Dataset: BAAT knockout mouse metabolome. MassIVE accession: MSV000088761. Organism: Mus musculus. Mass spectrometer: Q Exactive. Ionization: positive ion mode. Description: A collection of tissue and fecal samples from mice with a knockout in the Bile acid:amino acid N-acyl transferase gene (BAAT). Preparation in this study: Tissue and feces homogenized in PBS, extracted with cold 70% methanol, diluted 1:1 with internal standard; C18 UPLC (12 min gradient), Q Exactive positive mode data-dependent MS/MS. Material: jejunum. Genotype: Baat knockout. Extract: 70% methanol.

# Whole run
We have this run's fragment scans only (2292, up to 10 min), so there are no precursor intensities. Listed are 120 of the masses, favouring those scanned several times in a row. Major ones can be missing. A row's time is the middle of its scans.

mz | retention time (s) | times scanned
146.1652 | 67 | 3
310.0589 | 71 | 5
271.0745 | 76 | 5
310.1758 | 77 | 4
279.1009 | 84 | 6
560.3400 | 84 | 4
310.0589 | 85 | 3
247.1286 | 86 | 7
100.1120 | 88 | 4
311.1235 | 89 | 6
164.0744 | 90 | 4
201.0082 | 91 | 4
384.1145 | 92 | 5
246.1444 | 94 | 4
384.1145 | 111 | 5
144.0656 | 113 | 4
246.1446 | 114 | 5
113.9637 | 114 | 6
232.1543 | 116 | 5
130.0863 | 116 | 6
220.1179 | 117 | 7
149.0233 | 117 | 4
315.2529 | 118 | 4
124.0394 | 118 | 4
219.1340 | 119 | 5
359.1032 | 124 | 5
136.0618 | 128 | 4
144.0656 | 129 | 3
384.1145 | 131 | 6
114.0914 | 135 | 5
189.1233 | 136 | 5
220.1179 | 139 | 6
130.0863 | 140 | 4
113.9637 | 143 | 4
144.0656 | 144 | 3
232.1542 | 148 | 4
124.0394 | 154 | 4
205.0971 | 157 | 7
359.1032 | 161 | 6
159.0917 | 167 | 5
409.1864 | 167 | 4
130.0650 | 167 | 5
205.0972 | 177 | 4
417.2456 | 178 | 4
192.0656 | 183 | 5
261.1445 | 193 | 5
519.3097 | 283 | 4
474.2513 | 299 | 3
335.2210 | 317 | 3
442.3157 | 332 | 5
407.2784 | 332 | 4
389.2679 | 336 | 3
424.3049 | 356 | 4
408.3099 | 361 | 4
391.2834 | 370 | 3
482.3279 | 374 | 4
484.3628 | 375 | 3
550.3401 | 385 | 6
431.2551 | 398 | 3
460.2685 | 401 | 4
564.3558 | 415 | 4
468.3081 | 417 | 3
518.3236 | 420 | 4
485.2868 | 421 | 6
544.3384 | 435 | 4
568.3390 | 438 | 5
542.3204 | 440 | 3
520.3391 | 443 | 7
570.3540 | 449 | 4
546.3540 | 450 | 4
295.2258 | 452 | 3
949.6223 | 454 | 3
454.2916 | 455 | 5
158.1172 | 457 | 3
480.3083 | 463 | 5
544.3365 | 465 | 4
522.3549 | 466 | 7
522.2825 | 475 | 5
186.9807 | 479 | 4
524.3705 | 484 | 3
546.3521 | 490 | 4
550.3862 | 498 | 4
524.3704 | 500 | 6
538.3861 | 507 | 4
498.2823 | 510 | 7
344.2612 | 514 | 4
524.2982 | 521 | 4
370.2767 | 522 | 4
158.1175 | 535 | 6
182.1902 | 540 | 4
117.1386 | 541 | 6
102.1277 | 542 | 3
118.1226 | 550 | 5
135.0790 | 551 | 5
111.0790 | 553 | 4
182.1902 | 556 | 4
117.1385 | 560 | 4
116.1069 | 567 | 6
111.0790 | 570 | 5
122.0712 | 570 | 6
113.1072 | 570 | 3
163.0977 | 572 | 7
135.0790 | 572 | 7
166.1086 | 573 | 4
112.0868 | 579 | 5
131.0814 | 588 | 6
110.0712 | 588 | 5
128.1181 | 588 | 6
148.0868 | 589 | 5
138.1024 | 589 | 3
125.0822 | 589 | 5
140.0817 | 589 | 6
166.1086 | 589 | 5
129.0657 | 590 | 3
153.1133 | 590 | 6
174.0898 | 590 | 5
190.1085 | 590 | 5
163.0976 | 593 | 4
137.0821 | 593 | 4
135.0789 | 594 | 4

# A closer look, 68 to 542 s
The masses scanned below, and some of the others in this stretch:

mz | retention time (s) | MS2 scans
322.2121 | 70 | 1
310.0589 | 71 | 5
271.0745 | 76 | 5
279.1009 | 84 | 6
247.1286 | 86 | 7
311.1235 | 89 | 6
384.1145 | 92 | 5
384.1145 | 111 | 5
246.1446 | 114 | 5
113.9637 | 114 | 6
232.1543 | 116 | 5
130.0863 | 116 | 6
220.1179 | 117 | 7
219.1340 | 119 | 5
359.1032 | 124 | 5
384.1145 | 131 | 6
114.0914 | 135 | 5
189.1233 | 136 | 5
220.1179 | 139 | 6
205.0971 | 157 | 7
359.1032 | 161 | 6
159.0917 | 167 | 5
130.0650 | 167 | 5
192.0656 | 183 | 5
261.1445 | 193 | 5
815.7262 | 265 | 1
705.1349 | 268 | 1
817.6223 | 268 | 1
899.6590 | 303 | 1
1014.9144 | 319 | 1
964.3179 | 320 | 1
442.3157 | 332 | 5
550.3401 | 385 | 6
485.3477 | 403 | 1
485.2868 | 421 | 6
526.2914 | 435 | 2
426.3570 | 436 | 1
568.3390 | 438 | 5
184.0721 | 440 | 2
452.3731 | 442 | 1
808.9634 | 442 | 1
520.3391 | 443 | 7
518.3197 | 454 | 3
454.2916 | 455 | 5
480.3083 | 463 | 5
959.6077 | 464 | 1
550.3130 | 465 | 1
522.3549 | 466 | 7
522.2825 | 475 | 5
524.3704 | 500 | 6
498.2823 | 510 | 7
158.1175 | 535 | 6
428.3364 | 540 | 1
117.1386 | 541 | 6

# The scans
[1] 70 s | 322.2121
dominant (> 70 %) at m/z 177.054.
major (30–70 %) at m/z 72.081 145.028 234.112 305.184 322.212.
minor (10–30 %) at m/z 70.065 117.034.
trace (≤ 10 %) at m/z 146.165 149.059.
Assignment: Likely formula C17H27N3O3 ([M+H]+, ion C17H28N3O3+). Estimated probability 0.98.
Structure candidates for C17H27N3O3 [M+H]+, most likely first:
  COc1cc(C=CC(=O)NCCCNCCCCN)ccc1O (in silico) 18%
  COc1cc(C=CC(=O)NCCCCNCCCN)ccc1O 16%
  none of these 66%
Annotated peaks:
  70.065 C4H8N+
  72.081 C4H10N+
  117.034 C8H5O+
  145.028 C9H5O2+
  146.165 C7H20N3+ loss of C10H8O3
  149.059 C9H9O2+ loss of C8H19N3O
  177.054 C10H9O3+ loss of C7H19N3
  234.112 C13H16NO3+ loss of C4H12N2
  322.212 C17H28N3O3+ precursor

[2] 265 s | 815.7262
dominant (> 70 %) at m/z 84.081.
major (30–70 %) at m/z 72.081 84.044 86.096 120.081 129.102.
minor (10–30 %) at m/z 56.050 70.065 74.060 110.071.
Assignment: Low-mass fragments fit 129.102 C6H13N2O+, 120.081 C8H10N+, 110.071 C5H8N3+, 86.096 C5H12N+, 84.081 C5H10N+, 84.044 C4H6NO+, 74.060 C3H8NO+, 72.081 C4H10N+, 70.065 C4H8N+, 56.050 C3H6N+. Possible markers: 120.081 (phenylalanine immonium), 110.071 (histidine immonium), 86.096 (leucine or isoleucine immonium).

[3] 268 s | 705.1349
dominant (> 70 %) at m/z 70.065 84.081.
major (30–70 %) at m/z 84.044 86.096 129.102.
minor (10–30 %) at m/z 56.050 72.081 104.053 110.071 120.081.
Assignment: Level 4: C26H29FN4O16S | [M+H]+.
Annotated peaks:
  56.050 C3H6N+
  70.065 C4H8N+
  72.081 C4H10N+
  84.044 C4H6NO+
  84.081 C5H10N+
  86.096 C5H12N+
  104.053 C4H10NS+
  110.071 C5H8N3+
  120.081 C8H10N+
  129.102 C6H13N2O+

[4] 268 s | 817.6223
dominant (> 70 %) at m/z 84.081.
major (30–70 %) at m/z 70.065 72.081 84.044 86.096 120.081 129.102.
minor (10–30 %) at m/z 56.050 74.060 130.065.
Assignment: Low-mass fragments fit 130.065 C9H8N+, 129.102 C6H13N2O+, 120.081 C8H10N+, 86.096 C5H12N+, 84.081 C5H10N+, 84.044 C4H6NO+, 74.060 C3H8NO+, 72.081 C4H10N+, 70.065 C4H8N+, 56.050 C3H6N+. Possible markers: 130.065 (indole methylene), 120.081 (phenylalanine immonium), 86.096 (leucine or isoleucine immonium).

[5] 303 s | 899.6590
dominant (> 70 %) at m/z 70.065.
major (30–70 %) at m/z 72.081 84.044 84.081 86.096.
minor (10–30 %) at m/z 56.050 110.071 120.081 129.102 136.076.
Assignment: Low-mass fragments fit 136.076 C8H10NO+, 129.102 C6H13N2O+, 120.081 C8H10N+, 110.071 C5H8N3+, 86.096 C5H12N+, 84.081 C5H10N+, 84.044 C4H6NO+, 72.081 C4H10N+, 70.065 C4H8N+, 56.050 C3H6N+. Possible markers: 136.076 (tyrosine immonium), 120.081 (phenylalanine immonium), 110.071 (histidine immonium).

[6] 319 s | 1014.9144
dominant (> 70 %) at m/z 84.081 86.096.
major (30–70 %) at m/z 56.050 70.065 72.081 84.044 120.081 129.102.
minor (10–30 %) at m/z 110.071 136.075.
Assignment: Low-mass fragments fit 136.075 C8H10NO+, 129.102 C6H13N2O+, 120.081 C8H10N+, 110.071 C5H8N3+, 86.096 C5H12N+, 84.081 C5H10N+, 84.044 C4H6NO+, 72.081 C4H10N+, 70.065 C4H8N+, 56.050 C3H6N+. Possible markers: 120.081 (phenylalanine immonium), 110.071 (histidine immonium), 86.096 (leucine or isoleucine immonium).

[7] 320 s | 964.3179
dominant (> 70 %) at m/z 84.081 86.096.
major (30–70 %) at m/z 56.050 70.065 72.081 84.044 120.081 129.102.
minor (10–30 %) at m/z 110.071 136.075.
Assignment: Low-mass fragments fit 136.075 C8H10NO+, 129.102 C6H13N2O+, 120.081 C8H10N+, 110.071 C5H8N3+, 86.096 C5H12N+, 84.081 C5H10N+, 84.044 C4H6NO+, 72.081 C4H10N+, 70.065 C4H8N+, 56.050 C3H6N+. Possible markers: 136.075 (tyrosine immonium), 120.081 (phenylalanine immonium), 110.071 (histidine immonium).

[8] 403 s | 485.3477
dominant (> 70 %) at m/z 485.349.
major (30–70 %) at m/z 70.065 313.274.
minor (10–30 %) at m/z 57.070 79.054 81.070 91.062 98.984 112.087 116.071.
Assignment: Composition C28H45N4O3+; not identified further. Estimated probability 0.99. Likely class: Carboxylic acids and derivatives.
Annotated peaks:
  57.070 C4H9+
  70.065 C4H8N+
  79.054 C6H7+
  81.070 C6H9+
  112.087 C5H10N3+
  116.071 C5H10NO2+
  313.274 C19H37O3+ loss of C9H8N4
  485.349 C28H45N4O3+ precursor

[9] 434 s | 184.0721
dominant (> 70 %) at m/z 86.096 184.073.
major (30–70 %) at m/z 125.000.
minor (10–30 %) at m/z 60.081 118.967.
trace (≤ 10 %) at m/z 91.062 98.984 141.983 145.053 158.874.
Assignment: [M]+ of C5H15NO4P: Phosphocholine, C[N+](C)(C)CCOP(=O)([O-])O. Estimated probability 0.95.
Structure candidates for C5H14NO4P [M]+, most likely first:
  Phosphocholine, C[N+](C)(C)CCOP(=O)([O-])O 95%
  none of these 5%
Annotated peaks:
  60.081 C3H10N+ protonated trimethylamine
  86.096 C5H12N+ loss of H3PO4
  98.984 H4O4P+ loss of C5H11N
  125.000 C2H6O4P+ loss of C3H9N
  184.073 C5H15NO4P+ precursor

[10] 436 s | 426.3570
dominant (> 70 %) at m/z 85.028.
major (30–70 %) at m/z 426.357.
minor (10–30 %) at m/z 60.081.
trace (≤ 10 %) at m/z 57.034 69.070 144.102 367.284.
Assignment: Composition C25H48NO4+; not identified further. Estimated probability 1.00. Likely class: Fatty Acyls.
Annotated peaks:
  60.081 C3H10N+
  85.028 C4H5O2+
  426.357 C25H48NO4+ precursor

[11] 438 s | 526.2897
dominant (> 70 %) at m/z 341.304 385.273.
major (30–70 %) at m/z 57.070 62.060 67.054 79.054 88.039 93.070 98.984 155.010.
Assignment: lysophosphatidylethanolamine; LPE 22:6; C27H44NO7P; [M+H]+.
Annotated peaks:
  57.070 C4H9+
  62.060 C2H8NO+
  67.054 C5H7+
  79.054 C6H7+
  88.039 C3H6NO2+
  93.070 C7H9+
  98.984 H4O4P+
  155.010 C3H8O5P+
  341.304 C21H41O3+ loss of C6H4NO4P
  385.273 C25H37O3+ loss of C2H8NO4P

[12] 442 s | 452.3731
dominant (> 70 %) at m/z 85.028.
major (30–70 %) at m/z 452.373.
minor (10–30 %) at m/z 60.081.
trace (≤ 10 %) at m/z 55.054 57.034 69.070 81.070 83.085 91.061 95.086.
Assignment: Composition C27H50NO4+; not identified further. Estimated probability 1.00. Likely class: Fatty Acyls.
Annotated peaks:
  55.054 C4H7+
  60.081 C3H10N+
  69.070 C5H9+
  81.070 C6H9+
  83.085 C6H11+
  85.028 C4H5O2+
  452.373 C27H50NO4+ precursor

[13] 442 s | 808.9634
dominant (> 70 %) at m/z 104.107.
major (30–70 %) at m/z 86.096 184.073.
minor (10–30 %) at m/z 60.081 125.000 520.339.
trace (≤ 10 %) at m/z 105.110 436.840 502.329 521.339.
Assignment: Low-mass fragments fit 104.107 C5H14NO+, 86.096 C5H12N+, 60.081 C3H10N+. Possible markers: 104.107 (choline).

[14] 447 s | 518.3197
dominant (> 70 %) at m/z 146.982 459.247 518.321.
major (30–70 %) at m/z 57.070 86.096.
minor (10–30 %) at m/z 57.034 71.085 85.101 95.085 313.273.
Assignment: Composition C24H50NNaO7P+; not identified further. Estimated probability 1.00. Likely class: Glycerophospholipids.
Annotated peaks:
  57.034 C3H5O+
  57.070 C4H9+
  71.085 C5H11+
  85.101 C6H13+
  86.096 C5H12N+
  95.085 C7H11+
  146.982 C2H5NaO4P+
  313.273 C19H37O3+
  459.247 C21H41NaO7P+ loss of C3H9N
  518.321 C24H50NNaO7P+ precursor

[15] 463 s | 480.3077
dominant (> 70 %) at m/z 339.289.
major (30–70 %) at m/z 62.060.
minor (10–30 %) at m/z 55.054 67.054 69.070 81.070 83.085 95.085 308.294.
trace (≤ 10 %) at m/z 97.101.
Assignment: lysophosphatidylethanolamine; LPE 18:1; C23H46NO7P; [M+H]+.
Annotated peaks:
  55.054 C4H7+
  62.060 C2H8NO+
  67.054 C5H7+
  69.070 C5H9+
  81.070 C6H9+
  83.085 C6H11+
  95.085 C7H11+
  97.101 C7H13+
  308.294 C20H38NO+ loss of C3H9O6P
  339.289 C21H39O3+ loss of C2H8NO4P

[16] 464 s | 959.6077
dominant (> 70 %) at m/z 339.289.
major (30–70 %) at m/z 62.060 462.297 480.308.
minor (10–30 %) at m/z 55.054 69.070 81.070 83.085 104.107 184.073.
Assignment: Elutes with scan 15, and together they fit one molecule, C23H46NO7P, as [M+H]+ there and [2M+H]+ here. The ion is then C46H93N2O14P2+.
Annotated peaks:
  55.054 C4H7+
  62.060 C2H8NO+
  69.070 C5H9+
  81.070 C6H9+
  83.085 C6H11+
  104.107 C5H14NO+
  184.073 C5H15NO4P+
  339.289 C21H39O3+
  462.297 C23H45NO6P+
  480.308 C23H47NO7P+

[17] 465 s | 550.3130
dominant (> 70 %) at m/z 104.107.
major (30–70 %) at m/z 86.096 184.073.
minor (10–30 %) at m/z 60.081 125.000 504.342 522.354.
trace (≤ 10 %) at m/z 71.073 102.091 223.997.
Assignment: Composition C26H49NO9P+; not identified further. Estimated probability 0.93. Likely class: Glycerophospholipids.
Annotated peaks:
  60.081 C3H10N+
  86.096 C5H12N+
  102.091 C5H12NO+
  104.107 C5H14NO+
  125.000 C2H6O4P+
  184.073 C5H15NO4P+

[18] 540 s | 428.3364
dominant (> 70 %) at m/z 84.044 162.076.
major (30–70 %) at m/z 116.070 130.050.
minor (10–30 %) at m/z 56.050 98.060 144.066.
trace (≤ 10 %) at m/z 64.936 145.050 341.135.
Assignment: Composition C24H46NO5+; not identified further. Estimated probability 1.00. Likely class: Carboxylic acids and derivatives.
Annotated peaks:
  56.050 C3H6N+
  84.044 C4H6NO+
  98.060 C5H8NO+
  116.070 C5H10NO2+
  130.050 C5H8NO3+
  144.066 C6H10NO3+
  145.050 C6H9O4+
  162.076 C6H12NO4+

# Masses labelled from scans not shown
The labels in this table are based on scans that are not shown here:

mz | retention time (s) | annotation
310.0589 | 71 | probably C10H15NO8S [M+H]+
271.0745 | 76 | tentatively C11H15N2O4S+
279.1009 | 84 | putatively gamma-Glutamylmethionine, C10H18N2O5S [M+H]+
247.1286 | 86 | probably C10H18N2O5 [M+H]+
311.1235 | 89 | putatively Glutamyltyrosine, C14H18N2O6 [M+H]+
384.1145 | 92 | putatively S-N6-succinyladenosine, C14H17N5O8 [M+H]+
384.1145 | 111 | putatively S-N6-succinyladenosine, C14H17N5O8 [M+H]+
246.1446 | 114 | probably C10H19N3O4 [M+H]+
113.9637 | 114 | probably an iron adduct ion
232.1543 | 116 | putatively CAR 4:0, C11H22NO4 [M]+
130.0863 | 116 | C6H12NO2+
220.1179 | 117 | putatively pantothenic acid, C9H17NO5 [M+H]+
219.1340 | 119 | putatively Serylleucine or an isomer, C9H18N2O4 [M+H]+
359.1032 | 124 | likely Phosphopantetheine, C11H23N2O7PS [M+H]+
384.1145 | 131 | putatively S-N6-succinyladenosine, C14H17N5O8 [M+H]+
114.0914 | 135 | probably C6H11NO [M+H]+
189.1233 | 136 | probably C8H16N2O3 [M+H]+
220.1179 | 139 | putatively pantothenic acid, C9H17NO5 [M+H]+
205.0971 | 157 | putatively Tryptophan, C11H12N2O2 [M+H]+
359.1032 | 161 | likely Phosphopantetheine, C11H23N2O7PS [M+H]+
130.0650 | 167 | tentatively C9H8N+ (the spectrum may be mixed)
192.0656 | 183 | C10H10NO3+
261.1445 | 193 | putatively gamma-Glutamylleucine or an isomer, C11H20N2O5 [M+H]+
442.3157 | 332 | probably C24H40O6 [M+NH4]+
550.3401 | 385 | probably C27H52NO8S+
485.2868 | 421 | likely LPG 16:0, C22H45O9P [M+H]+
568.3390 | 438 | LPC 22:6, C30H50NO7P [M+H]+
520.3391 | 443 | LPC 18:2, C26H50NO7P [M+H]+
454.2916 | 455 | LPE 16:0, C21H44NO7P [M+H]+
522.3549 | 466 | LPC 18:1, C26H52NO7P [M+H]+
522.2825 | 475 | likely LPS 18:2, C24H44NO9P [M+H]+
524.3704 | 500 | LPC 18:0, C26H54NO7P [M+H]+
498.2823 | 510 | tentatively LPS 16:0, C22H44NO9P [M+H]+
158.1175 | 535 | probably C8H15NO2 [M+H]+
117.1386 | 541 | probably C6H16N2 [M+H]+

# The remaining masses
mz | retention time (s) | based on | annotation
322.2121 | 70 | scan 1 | probably C17H27N3O3 [M+H]+
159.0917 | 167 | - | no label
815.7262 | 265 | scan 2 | no label
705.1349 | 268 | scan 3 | probably C26H29FN4O16S [M+H]+
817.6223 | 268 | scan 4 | no label
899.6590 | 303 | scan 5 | no label
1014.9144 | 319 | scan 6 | no label
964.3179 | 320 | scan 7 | no label
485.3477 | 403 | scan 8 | C28H45N4O3+
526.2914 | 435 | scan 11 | LPE 22:6, C27H44NO7P [M+H]+
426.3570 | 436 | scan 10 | C25H48NO4+
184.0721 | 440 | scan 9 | Phosphocholine, C5H15NO4P [M]+
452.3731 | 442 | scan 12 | C27H50NO4+
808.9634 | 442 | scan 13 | no label
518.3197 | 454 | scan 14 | C24H50NNaO7P+
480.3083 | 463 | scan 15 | LPE 18:1, C23H46NO7P [M+H]+
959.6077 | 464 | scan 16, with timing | probably [2M+H]+ of the molecule that gives 480.3083 (LPE 18:1)
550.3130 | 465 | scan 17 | C26H49NO9P+
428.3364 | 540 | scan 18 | C24H46NO5+

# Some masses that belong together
- At 463 s, 2 masses probably come from one molecule, LPE 18:1 (C23H46NO7P): 480.3083 [M+H]+ and 959.6077 [2M+H]+.